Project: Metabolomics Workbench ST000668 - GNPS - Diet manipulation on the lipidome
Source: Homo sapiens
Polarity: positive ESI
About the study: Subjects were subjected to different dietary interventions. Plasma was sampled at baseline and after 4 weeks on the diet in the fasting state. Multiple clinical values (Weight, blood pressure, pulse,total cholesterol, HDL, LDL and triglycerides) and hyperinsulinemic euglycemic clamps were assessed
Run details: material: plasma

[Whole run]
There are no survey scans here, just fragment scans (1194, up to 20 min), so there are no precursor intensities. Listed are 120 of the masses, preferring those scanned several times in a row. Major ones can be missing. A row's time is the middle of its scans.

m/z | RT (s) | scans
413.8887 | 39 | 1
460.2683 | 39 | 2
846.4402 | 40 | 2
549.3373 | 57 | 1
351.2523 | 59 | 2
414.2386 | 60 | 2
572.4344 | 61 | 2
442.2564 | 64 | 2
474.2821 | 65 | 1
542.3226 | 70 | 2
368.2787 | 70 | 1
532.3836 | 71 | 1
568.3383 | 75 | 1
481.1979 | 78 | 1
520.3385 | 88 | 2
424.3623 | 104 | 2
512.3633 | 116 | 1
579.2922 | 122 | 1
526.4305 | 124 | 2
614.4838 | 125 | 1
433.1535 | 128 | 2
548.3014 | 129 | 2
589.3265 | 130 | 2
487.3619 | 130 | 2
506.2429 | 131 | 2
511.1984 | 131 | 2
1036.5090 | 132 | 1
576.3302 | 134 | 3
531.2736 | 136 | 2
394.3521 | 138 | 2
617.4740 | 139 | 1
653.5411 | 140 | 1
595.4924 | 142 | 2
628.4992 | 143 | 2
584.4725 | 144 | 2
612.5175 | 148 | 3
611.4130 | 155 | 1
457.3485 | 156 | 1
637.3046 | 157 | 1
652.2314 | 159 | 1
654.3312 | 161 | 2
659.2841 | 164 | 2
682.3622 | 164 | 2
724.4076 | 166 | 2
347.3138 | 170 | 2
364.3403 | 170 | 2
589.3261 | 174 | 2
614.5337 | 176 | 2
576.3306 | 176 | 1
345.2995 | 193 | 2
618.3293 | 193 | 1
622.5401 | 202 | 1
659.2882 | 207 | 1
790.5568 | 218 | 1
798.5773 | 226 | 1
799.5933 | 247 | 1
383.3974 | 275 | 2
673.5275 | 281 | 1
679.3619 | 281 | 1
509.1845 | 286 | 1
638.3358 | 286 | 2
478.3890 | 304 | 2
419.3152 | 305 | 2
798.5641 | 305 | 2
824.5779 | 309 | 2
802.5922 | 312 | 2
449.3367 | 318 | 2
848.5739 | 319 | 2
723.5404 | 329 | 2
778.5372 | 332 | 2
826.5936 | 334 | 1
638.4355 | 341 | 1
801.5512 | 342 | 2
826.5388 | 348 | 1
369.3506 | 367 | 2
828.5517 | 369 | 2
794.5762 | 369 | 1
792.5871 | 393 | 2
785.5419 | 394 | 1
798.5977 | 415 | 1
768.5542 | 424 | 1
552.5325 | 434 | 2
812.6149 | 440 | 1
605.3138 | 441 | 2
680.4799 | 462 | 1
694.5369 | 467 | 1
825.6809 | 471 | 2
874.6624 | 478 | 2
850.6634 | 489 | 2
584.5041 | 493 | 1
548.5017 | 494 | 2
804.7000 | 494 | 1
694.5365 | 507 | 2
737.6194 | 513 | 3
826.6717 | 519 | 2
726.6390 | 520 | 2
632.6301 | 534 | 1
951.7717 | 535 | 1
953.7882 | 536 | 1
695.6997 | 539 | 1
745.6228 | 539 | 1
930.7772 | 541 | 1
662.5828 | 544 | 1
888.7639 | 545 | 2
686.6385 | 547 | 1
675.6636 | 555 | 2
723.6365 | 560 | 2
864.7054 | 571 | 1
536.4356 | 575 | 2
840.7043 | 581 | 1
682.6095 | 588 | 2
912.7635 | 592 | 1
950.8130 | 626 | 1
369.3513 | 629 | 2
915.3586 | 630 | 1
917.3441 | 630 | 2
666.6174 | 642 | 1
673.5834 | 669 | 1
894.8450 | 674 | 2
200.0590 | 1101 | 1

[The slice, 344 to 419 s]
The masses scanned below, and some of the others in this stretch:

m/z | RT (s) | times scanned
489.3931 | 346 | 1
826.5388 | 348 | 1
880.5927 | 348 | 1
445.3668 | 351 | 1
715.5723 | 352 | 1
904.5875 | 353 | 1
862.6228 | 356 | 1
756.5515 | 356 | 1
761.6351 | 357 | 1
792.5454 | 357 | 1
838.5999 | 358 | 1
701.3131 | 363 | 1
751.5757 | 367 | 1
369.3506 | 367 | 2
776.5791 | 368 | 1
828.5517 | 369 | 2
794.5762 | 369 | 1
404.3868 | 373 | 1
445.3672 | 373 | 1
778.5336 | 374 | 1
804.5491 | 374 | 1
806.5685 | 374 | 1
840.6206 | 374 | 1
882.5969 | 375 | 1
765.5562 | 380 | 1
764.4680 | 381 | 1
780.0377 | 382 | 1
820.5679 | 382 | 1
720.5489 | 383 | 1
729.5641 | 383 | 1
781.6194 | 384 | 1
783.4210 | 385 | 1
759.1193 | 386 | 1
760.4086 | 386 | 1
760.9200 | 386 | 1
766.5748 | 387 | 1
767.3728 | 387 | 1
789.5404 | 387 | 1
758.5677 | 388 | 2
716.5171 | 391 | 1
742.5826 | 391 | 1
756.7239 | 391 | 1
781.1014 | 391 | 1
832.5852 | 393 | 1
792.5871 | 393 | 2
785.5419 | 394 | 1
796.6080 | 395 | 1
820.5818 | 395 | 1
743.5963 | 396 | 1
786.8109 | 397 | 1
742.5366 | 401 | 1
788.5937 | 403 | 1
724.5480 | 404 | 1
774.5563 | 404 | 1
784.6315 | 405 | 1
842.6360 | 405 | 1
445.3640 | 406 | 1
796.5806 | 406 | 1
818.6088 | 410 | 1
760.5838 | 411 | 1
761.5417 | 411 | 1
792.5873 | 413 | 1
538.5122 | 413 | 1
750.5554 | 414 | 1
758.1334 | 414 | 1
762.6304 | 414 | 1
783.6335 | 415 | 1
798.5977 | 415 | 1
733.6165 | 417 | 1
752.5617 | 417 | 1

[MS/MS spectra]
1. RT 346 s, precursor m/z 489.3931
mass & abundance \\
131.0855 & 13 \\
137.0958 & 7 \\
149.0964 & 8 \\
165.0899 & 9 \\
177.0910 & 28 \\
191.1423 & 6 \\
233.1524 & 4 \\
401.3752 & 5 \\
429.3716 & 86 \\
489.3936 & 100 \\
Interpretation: Composition C31H53O4+; not identified further. Confidence 0.98.
Annotated peaks:
  489.3936 C31H53O4+ (precursor)
  429.3716 C29H49O2+ loss of C2H4O2
  401.3752 C28H49O+ loss of C3H4O3
  233.1524 C15H21O2+
  191.1423 C13H19O+
  177.0910 C11H13O2+
  165.0899 C10H13O2+
  149.0964 C10H13O+
  137.0958 C9H13O+
  131.0855 C10H11+

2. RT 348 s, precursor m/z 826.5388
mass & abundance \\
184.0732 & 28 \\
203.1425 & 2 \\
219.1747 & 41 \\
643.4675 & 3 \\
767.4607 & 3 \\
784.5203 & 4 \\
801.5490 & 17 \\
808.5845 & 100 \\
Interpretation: Tentative composition C46H78NNaO8P+. This scan alone may not settle the call.

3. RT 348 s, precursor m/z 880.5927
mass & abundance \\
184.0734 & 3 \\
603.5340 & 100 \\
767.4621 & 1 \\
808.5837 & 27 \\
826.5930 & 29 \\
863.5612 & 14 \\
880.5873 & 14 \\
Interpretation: Fragments are those of a phosphatidylinositol. Mass fits PI 36:2, C45H83O13P, as [M+NH4]+. Only the total of carbons and double bonds is known.
Annotated peaks:
  880.5873 C45H87NO13P+ (precursor)
  863.5612 C45H84O13P+ loss of NH3
  603.5340 C39H71O4+

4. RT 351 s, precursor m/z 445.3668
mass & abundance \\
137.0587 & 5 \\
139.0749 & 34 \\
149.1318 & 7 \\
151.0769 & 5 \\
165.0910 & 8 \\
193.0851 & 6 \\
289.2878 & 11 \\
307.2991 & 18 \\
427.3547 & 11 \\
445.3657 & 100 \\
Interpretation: Composition C29H49O3+; not identified further. Confidence 0.98.
Annotated peaks:
  445.3657 C29H49O3+ (precursor)
  427.3547 C29H47O2+ loss of H2O
  307.2991 C21H39O+
  289.2878 C21H37+
  193.0851 C11H13O3+
  165.0910 C10H13O2+
  149.1318 C11H17+
  139.0749 C8H11O2+
  137.0587 C8H9O2+

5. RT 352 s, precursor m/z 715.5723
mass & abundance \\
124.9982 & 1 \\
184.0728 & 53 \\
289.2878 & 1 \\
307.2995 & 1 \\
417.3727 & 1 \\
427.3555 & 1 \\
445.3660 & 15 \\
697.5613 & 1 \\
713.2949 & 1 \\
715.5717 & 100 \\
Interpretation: Fragments are those of a sphingomyelin. Mass fits SM 35:2;O2, C40H79N2O6P, as [M+H]+.
Annotated peaks:
  715.5717 C40H80N2O6P+ (precursor)
  184.0728 C5H15NO4P+

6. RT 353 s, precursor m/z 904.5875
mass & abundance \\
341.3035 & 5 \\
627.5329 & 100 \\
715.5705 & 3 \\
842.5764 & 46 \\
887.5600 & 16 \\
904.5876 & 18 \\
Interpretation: Composition C47H87NO13P+; not identified further. Confidence 0.95. Class: Glycerophospholipids. This scan alone may not settle the call.
Annotated peaks:
  904.5876 C47H87NO13P+ (precursor)
  887.5600 C47H84O13P+ loss of NH3
  627.5329 C41H71O4+
  341.3035 C21H41O3+

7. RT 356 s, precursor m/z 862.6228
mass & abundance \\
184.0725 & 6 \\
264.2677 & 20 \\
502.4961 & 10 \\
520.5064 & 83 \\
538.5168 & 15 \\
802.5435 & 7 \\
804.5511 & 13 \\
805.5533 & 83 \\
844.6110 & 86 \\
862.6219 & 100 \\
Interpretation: Tentatively the lipid Hex2Cer 34:1;O2 (C46H87NO13, [M+H]+). Confidence 0.65.
Annotated peaks:
  862.6219 C46H88NO13+ (precursor)
  844.6110 C46H86NO12+ loss of H2O
  805.5533 C42H79NO13+•
  804.5511 C42H78NO13+ loss of C4H10
  538.5168 C34H68NO3+
  520.5064 C34H66NO2+
  502.4961 C34H64NO+
  264.2677 C18H34N+

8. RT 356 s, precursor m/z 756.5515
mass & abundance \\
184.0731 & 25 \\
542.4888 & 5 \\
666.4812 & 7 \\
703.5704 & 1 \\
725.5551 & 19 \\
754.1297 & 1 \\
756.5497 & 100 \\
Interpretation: Level 3: PC 34:3 | C42H78NO8P | [M+H]+.
Annotated peaks:
  756.5497 C42H79NO8P+ (precursor)
  666.4812 C38H69NO6P+ loss of C4H10O2
  184.0731 C5H15NO4P+

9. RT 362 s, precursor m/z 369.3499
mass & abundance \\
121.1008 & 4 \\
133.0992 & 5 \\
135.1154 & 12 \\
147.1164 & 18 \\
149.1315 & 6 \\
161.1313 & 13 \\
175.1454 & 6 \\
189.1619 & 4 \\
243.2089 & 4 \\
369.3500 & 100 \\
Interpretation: Composition C27H45+; not identified further. Confidence 1.00.
Annotated peaks:
  369.3500 C27H45+ (precursor)
  243.2089 C18H27+
  161.1313 C12H17+
  149.1315 C11H17+
  147.1164 C11H15+
  135.1154 C10H15+
  121.1008 C9H13+

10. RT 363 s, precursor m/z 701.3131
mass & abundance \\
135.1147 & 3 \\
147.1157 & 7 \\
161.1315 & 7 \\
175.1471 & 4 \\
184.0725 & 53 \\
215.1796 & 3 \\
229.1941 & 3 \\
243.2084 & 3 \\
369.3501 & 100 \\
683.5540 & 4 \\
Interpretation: Candidate ion formulas, none certain: C35H50NaO13+ 0.15.

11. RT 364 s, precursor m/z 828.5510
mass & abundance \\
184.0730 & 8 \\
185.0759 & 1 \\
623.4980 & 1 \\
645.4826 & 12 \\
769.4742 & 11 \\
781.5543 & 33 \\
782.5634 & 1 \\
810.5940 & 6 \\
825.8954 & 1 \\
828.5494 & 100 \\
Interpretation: Tentative composition C46H80NNaO8P+.

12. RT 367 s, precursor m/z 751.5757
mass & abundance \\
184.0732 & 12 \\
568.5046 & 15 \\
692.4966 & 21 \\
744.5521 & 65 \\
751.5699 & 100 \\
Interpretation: Composition C41H81N2NaO6P+; not identified further.

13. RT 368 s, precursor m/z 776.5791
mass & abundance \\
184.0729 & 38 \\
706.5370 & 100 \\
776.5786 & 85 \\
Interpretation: Tentative composition C42H83NO9P+. Confidence 0.53. Class: Glycerophospholipids.
Annotated peaks:
  776.5786 C42H83NO9P+ (precursor)
  706.5370 C38H77NO8P+ loss of C4H6O
  184.0729 C5H15NO4P+

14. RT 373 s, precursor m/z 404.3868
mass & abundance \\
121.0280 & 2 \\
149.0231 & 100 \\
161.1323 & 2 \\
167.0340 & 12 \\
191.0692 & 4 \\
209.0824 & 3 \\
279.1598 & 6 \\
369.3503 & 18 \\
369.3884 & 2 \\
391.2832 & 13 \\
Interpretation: Composition C27H50NO+; not identified further. This scan alone may not settle the call. Much of the strong signal is not assigned to this ion.

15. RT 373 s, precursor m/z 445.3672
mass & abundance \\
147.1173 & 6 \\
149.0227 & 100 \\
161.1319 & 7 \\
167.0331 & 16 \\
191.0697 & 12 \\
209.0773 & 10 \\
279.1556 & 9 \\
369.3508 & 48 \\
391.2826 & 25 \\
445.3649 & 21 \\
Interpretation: Tentative composition C29H49O3+. Confidence 0.66.
Annotated peaks:
  445.3649 C29H49O3+ (precursor)
  369.3508 C27H45+ loss of C2H4O3
  191.0697 C11H11O3+
  161.1319 C12H17+
  149.0227 C8H5O3+
  147.1173 C11H15+

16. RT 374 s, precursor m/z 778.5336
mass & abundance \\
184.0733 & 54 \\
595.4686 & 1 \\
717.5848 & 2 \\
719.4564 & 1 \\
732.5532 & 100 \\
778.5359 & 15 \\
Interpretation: Level 3: PC 36:6 | C44H76NO8P | [M+H]+.
Annotated peaks:
  778.5359 C44H77NO8P+ (precursor)
  184.0733 C5H15NO4P+

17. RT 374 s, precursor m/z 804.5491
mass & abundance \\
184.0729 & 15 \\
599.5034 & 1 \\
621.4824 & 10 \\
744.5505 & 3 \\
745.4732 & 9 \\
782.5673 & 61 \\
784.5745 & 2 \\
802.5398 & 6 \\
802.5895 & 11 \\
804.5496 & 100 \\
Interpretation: Composition C44H80NNaO8P+; not identified further.

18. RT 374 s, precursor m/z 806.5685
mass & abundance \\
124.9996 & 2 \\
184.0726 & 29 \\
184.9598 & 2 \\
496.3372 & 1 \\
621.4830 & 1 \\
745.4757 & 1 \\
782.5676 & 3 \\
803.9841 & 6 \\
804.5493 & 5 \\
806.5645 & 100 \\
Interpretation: phosphatidylcholine; PC 38:6; C46H80NO8P; [M+H]+.
Annotated peaks:
  806.5645 C46H81NO8P+ (precursor)
  184.0726 C5H15NO4P+
  124.9996 C2H6O4P+

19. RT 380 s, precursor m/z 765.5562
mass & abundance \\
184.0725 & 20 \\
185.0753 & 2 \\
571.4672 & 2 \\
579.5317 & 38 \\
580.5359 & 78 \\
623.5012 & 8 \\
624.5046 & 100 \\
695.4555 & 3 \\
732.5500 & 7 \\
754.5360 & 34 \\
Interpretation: Tentative composition C43H78N2O7P+. This scan alone may not settle the call. Confidence 0.67.
Annotated peaks:
  579.5317 C37H71O4+
  184.0725 C5H15NO4P+

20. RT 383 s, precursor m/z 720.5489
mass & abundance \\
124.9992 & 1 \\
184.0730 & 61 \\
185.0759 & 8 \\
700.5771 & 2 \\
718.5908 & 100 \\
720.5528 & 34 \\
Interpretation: Level 3: PC 31:0 | C39H78NO8P | [M+H]+.
Annotated peaks:
  720.5528 C39H79NO8P+ (precursor)
  184.0730 C5H15NO4P+

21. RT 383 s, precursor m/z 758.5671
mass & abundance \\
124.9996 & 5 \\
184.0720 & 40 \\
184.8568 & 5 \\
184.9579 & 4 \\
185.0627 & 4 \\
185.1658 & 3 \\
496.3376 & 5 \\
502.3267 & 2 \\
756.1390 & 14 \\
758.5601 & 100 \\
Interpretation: Level 3: PC 34:2 | C42H80NO8P | [M+H]+. Sum composition; the individual chains are not resolved.
Annotated peaks:
  758.5601 C42H81NO8P+ (precursor)
  502.3267 C26H49NO6P+
  496.3376 C24H51NO7P+
  184.0720 C5H15NO4P+
  124.9996 C2H6O4P+

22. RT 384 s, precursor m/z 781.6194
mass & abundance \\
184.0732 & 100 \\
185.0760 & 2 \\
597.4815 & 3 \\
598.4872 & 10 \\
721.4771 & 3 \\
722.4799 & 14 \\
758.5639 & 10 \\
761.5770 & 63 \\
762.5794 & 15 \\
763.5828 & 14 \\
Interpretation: Tentative composition C45H86N2O6P+. This scan alone may not settle the call.

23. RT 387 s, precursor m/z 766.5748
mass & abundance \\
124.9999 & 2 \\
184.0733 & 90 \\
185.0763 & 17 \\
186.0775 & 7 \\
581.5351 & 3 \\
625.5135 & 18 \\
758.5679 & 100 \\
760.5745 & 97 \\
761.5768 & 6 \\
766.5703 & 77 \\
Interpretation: Lipid: PC O-36:5 (C44H80NO7P, [M+H]+).
Annotated peaks:
  766.5703 C44H81NO7P+ (precursor)
  184.0733 C5H15NO4P+

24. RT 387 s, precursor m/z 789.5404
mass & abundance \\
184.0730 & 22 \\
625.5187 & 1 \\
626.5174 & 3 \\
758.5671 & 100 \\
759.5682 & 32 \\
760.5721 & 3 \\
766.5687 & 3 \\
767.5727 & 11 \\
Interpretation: Tentative composition C41H78N2O10P+.

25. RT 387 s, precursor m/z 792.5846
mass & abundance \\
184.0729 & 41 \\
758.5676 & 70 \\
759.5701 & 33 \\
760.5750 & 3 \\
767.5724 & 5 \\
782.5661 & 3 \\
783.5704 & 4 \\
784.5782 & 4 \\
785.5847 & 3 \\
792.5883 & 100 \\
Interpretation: ether phosphatidylcholine; PC O-38:6; C46H82NO7P; [M+H]+.
Annotated peaks:
  792.5883 C46H83NO7P+ (precursor)
  184.0729 C5H15NO4P+

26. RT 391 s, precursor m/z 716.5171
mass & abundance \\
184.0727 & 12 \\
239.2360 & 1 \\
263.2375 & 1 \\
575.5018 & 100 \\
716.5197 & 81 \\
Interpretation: Tentative composition C37H76NNaO8P+. Another ion of the same compound would help confirm this. Confidence 0.79.
Annotated peaks:
  716.5197 C37H76NNaO8P+ (precursor)
  575.5018 C35H68NaO4+

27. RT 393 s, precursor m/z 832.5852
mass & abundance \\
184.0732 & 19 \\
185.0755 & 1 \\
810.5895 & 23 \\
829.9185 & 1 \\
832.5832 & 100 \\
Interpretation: Tentative composition C48H83NO8P+.

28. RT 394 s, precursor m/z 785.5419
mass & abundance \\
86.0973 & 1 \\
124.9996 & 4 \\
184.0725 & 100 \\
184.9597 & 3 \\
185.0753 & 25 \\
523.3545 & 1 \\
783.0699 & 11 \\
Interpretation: Tentative composition C42H78N2O9P+. Confidence 0.77.
Annotated peaks:
  184.0725 C5H15NO4P+

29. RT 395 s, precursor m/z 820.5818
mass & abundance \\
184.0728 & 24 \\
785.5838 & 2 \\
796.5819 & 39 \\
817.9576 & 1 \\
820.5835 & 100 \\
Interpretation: Tentative composition C47H83NO8P+.

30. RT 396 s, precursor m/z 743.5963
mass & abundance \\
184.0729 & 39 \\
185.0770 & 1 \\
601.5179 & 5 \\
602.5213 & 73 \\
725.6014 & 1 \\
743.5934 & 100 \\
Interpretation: Candidate ion formulas, none certain: C50H79O4+ 0.16.

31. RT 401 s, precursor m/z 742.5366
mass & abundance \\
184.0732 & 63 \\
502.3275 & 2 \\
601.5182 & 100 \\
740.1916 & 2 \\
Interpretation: Composition C41H77NO8P+; not identified further. Confidence 0.98. Class: Glycerophospholipids.
Annotated peaks:
  601.5182 C39H69O4+
  184.0732 C5H15NO4P+

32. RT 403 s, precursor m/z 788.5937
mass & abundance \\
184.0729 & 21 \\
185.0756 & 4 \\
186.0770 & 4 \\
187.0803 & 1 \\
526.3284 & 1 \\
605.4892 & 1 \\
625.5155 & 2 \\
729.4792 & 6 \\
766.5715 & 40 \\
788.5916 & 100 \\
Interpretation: Tentative composition C45H84NNaO6P+. Another ion of the same compound would help confirm this.

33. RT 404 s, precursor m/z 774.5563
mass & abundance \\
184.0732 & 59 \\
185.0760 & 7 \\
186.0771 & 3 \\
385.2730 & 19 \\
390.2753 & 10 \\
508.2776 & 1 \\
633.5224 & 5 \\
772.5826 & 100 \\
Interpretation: Tentative composition C42H81NO9P+.

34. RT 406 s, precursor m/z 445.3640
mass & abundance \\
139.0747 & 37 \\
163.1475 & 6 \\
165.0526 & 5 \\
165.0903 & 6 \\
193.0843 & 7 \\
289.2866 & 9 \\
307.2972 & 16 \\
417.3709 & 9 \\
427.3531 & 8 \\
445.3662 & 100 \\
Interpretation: Composition C29H49O3+; not identified further. Confidence 0.98.
Annotated peaks:
  445.3662 C29H49O3+ (precursor)
  427.3531 C29H47O2+ loss of H2O
  417.3709 C28H49O2+ loss of CO
  307.2972 C21H39O+
  289.2866 C21H37+
  193.0843 C11H13O3+
  165.0903 C10H13O2+
  163.1475 C12H19+
  139.0747 C8H11O2+

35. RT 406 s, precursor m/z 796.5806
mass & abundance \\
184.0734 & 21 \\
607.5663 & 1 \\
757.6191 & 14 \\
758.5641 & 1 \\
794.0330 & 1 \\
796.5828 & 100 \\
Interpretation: Tentative composition C45H83NO8P+. Confidence 0.81.
Annotated peaks:
  796.5828 C45H83NO8P+ (precursor)
  184.0734 C5H15NO4P+

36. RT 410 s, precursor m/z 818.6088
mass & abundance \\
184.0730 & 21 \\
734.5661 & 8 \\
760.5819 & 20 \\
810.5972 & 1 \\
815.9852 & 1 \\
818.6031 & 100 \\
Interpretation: [M+H]+ of PC O-40:7, C48H84NO7P (rule-based lipid annotation).
Annotated peaks:
  818.6031 C48H85NO7P+ (precursor)
  184.0730 C5H15NO4P+

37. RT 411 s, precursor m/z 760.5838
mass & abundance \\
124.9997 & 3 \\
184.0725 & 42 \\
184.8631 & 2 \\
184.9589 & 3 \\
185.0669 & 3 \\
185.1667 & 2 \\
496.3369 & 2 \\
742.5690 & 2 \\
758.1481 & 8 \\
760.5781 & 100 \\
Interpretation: phosphatidylcholine; PC 34:1; C42H82NO8P; [M+H]+. Only the total of carbons and double bonds is known.
Annotated peaks:
  760.5781 C42H83NO8P+ (precursor)
  742.5690 C42H81NO7P+ loss of H2O
  496.3369 C24H51NO7P+
  184.0725 C5H15NO4P+
  124.9997 C2H6O4P+

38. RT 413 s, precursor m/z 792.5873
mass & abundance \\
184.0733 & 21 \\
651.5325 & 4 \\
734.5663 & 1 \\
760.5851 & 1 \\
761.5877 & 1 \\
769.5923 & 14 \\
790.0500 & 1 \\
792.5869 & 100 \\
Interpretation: Lipid: PC O-38:6 (C46H82NO7P, [M+H]+). Sum composition; the individual chains are not resolved.
Annotated peaks:
  792.5869 C46H83NO7P+ (precursor)
  184.0733 C5H15NO4P+

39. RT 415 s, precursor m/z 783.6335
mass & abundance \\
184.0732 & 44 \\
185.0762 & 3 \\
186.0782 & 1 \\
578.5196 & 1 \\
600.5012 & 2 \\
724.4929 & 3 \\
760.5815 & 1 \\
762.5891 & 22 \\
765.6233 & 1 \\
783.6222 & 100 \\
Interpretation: Fragments are those of a sphingomyelin. Mass fits SM 40:3;O2, C45H87N2O6P, as [M+H]+.
Annotated peaks:
  184.0732 C5H15NO4P+

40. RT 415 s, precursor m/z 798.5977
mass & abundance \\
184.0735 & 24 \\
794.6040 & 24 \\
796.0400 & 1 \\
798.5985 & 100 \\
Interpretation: Tentative composition C45H85NO8P+.
Annotated peaks:
  798.5985 C45H85NO8P+ (precursor)
  184.0735 C5H15NO4P+

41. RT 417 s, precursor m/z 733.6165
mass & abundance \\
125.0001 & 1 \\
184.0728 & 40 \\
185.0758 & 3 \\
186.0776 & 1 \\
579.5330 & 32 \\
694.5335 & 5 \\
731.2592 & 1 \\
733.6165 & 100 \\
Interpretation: Fragments are those of a sphingomyelin. Mass fits SM 36:0;O2, C41H85N2O6P, as [M+H]+.
Annotated peaks:
  733.6165 C41H86N2O6P+ (precursor)
  184.0728 C5H15NO4P+

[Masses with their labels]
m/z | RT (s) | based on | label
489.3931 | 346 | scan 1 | C31H53O4+
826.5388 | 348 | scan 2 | tentatively C46H78NNaO8P+
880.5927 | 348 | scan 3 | PI 36:2, C45H83O13P [M+NH4]+
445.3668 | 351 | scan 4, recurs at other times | C29H49O3+ (perhaps background, or a peak's tail)
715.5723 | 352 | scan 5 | SM 35:2;O2, C40H79N2O6P [M+H]+
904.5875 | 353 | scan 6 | probably C47H87NO13P+
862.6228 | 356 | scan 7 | tentatively Hex2Cer 34:1;O2, C46H87NO13 [M+H]+
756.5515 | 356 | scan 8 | PC 34:3, C42H78NO8P [M+H]+
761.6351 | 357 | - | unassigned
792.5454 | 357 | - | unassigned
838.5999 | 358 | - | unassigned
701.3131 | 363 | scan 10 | unassigned
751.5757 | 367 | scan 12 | probably C41H81N2NaO6P+
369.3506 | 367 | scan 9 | C27H45+
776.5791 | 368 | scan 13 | tentatively C42H83NO9P+
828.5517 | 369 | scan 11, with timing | probably [M+Na]+ of the molecule that gives 806.5685 (PC 38:6)
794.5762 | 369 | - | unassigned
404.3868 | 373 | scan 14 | probably C27H50NO+ (the spectrum may be mixed)
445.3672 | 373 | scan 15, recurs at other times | tentatively C29H49O3+ (perhaps background, or a peak's tail)
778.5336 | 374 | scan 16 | PC 36:6, C44H76NO8P [M+H]+
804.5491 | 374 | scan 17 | probably C44H80NNaO8P+
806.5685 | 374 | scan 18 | PC 38:6, C46H80NO8P [M+H]+
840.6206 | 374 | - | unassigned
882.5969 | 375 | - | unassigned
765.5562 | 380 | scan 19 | tentatively C43H78N2O7P+
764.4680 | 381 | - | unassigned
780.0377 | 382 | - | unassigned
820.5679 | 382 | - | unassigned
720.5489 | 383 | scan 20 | PC 31:0, C39H78NO8P [M+H]+
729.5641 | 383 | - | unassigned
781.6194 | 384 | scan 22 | tentatively C45H86N2O6P+
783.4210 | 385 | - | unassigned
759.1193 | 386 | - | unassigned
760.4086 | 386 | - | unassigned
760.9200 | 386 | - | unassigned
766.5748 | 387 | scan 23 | PC O-36:5, C44H80NO7P [M+H]+
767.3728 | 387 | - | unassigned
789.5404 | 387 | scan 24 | tentatively C41H78N2O10P+
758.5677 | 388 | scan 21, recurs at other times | PC 34:2, C42H80NO8P [M+H]+ (perhaps background, or a peak's tail)
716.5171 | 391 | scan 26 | tentatively C37H76NNaO8P+
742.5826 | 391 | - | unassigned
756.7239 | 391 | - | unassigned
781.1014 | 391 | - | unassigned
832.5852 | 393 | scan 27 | tentatively C48H83NO8P+
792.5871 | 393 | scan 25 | PC O-38:6, C46H82NO7P [M+H]+
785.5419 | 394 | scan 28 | tentatively C42H78N2O9P+
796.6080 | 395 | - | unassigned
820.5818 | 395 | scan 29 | tentatively C47H83NO8P+
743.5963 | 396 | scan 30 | unassigned
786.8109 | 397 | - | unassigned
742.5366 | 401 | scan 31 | C41H77NO8P+
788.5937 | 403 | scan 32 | tentatively C45H84NNaO6P+
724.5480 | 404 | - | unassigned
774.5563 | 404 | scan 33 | tentatively C42H81NO9P+
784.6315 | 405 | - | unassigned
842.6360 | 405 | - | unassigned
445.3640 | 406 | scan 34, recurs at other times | C29H49O3+ (perhaps background, or a peak's tail)
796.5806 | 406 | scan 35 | tentatively C45H83NO8P+
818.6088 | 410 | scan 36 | PC O-40:7, C48H84NO7P [M+H]+
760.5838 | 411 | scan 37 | PC 34:1, C42H82NO8P [M+H]+
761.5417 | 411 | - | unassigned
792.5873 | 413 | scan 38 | PC O-38:6, C46H82NO7P [M+H]+
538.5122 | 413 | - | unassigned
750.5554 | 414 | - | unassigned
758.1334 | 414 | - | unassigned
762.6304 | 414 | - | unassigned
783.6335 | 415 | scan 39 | SM 40:3;O2, C45H87N2O6P [M+H]+
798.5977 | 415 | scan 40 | tentatively C45H85NO8P+
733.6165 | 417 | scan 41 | SM 36:0;O2, C41H85N2O6P [M+H]+
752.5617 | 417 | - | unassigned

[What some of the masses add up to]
- At 374 s, 2 masses probably come from one molecule, PC 38:6 (C46H80NO8P): 806.5685 [M+H]+ and 828.5517 [M+Na]+.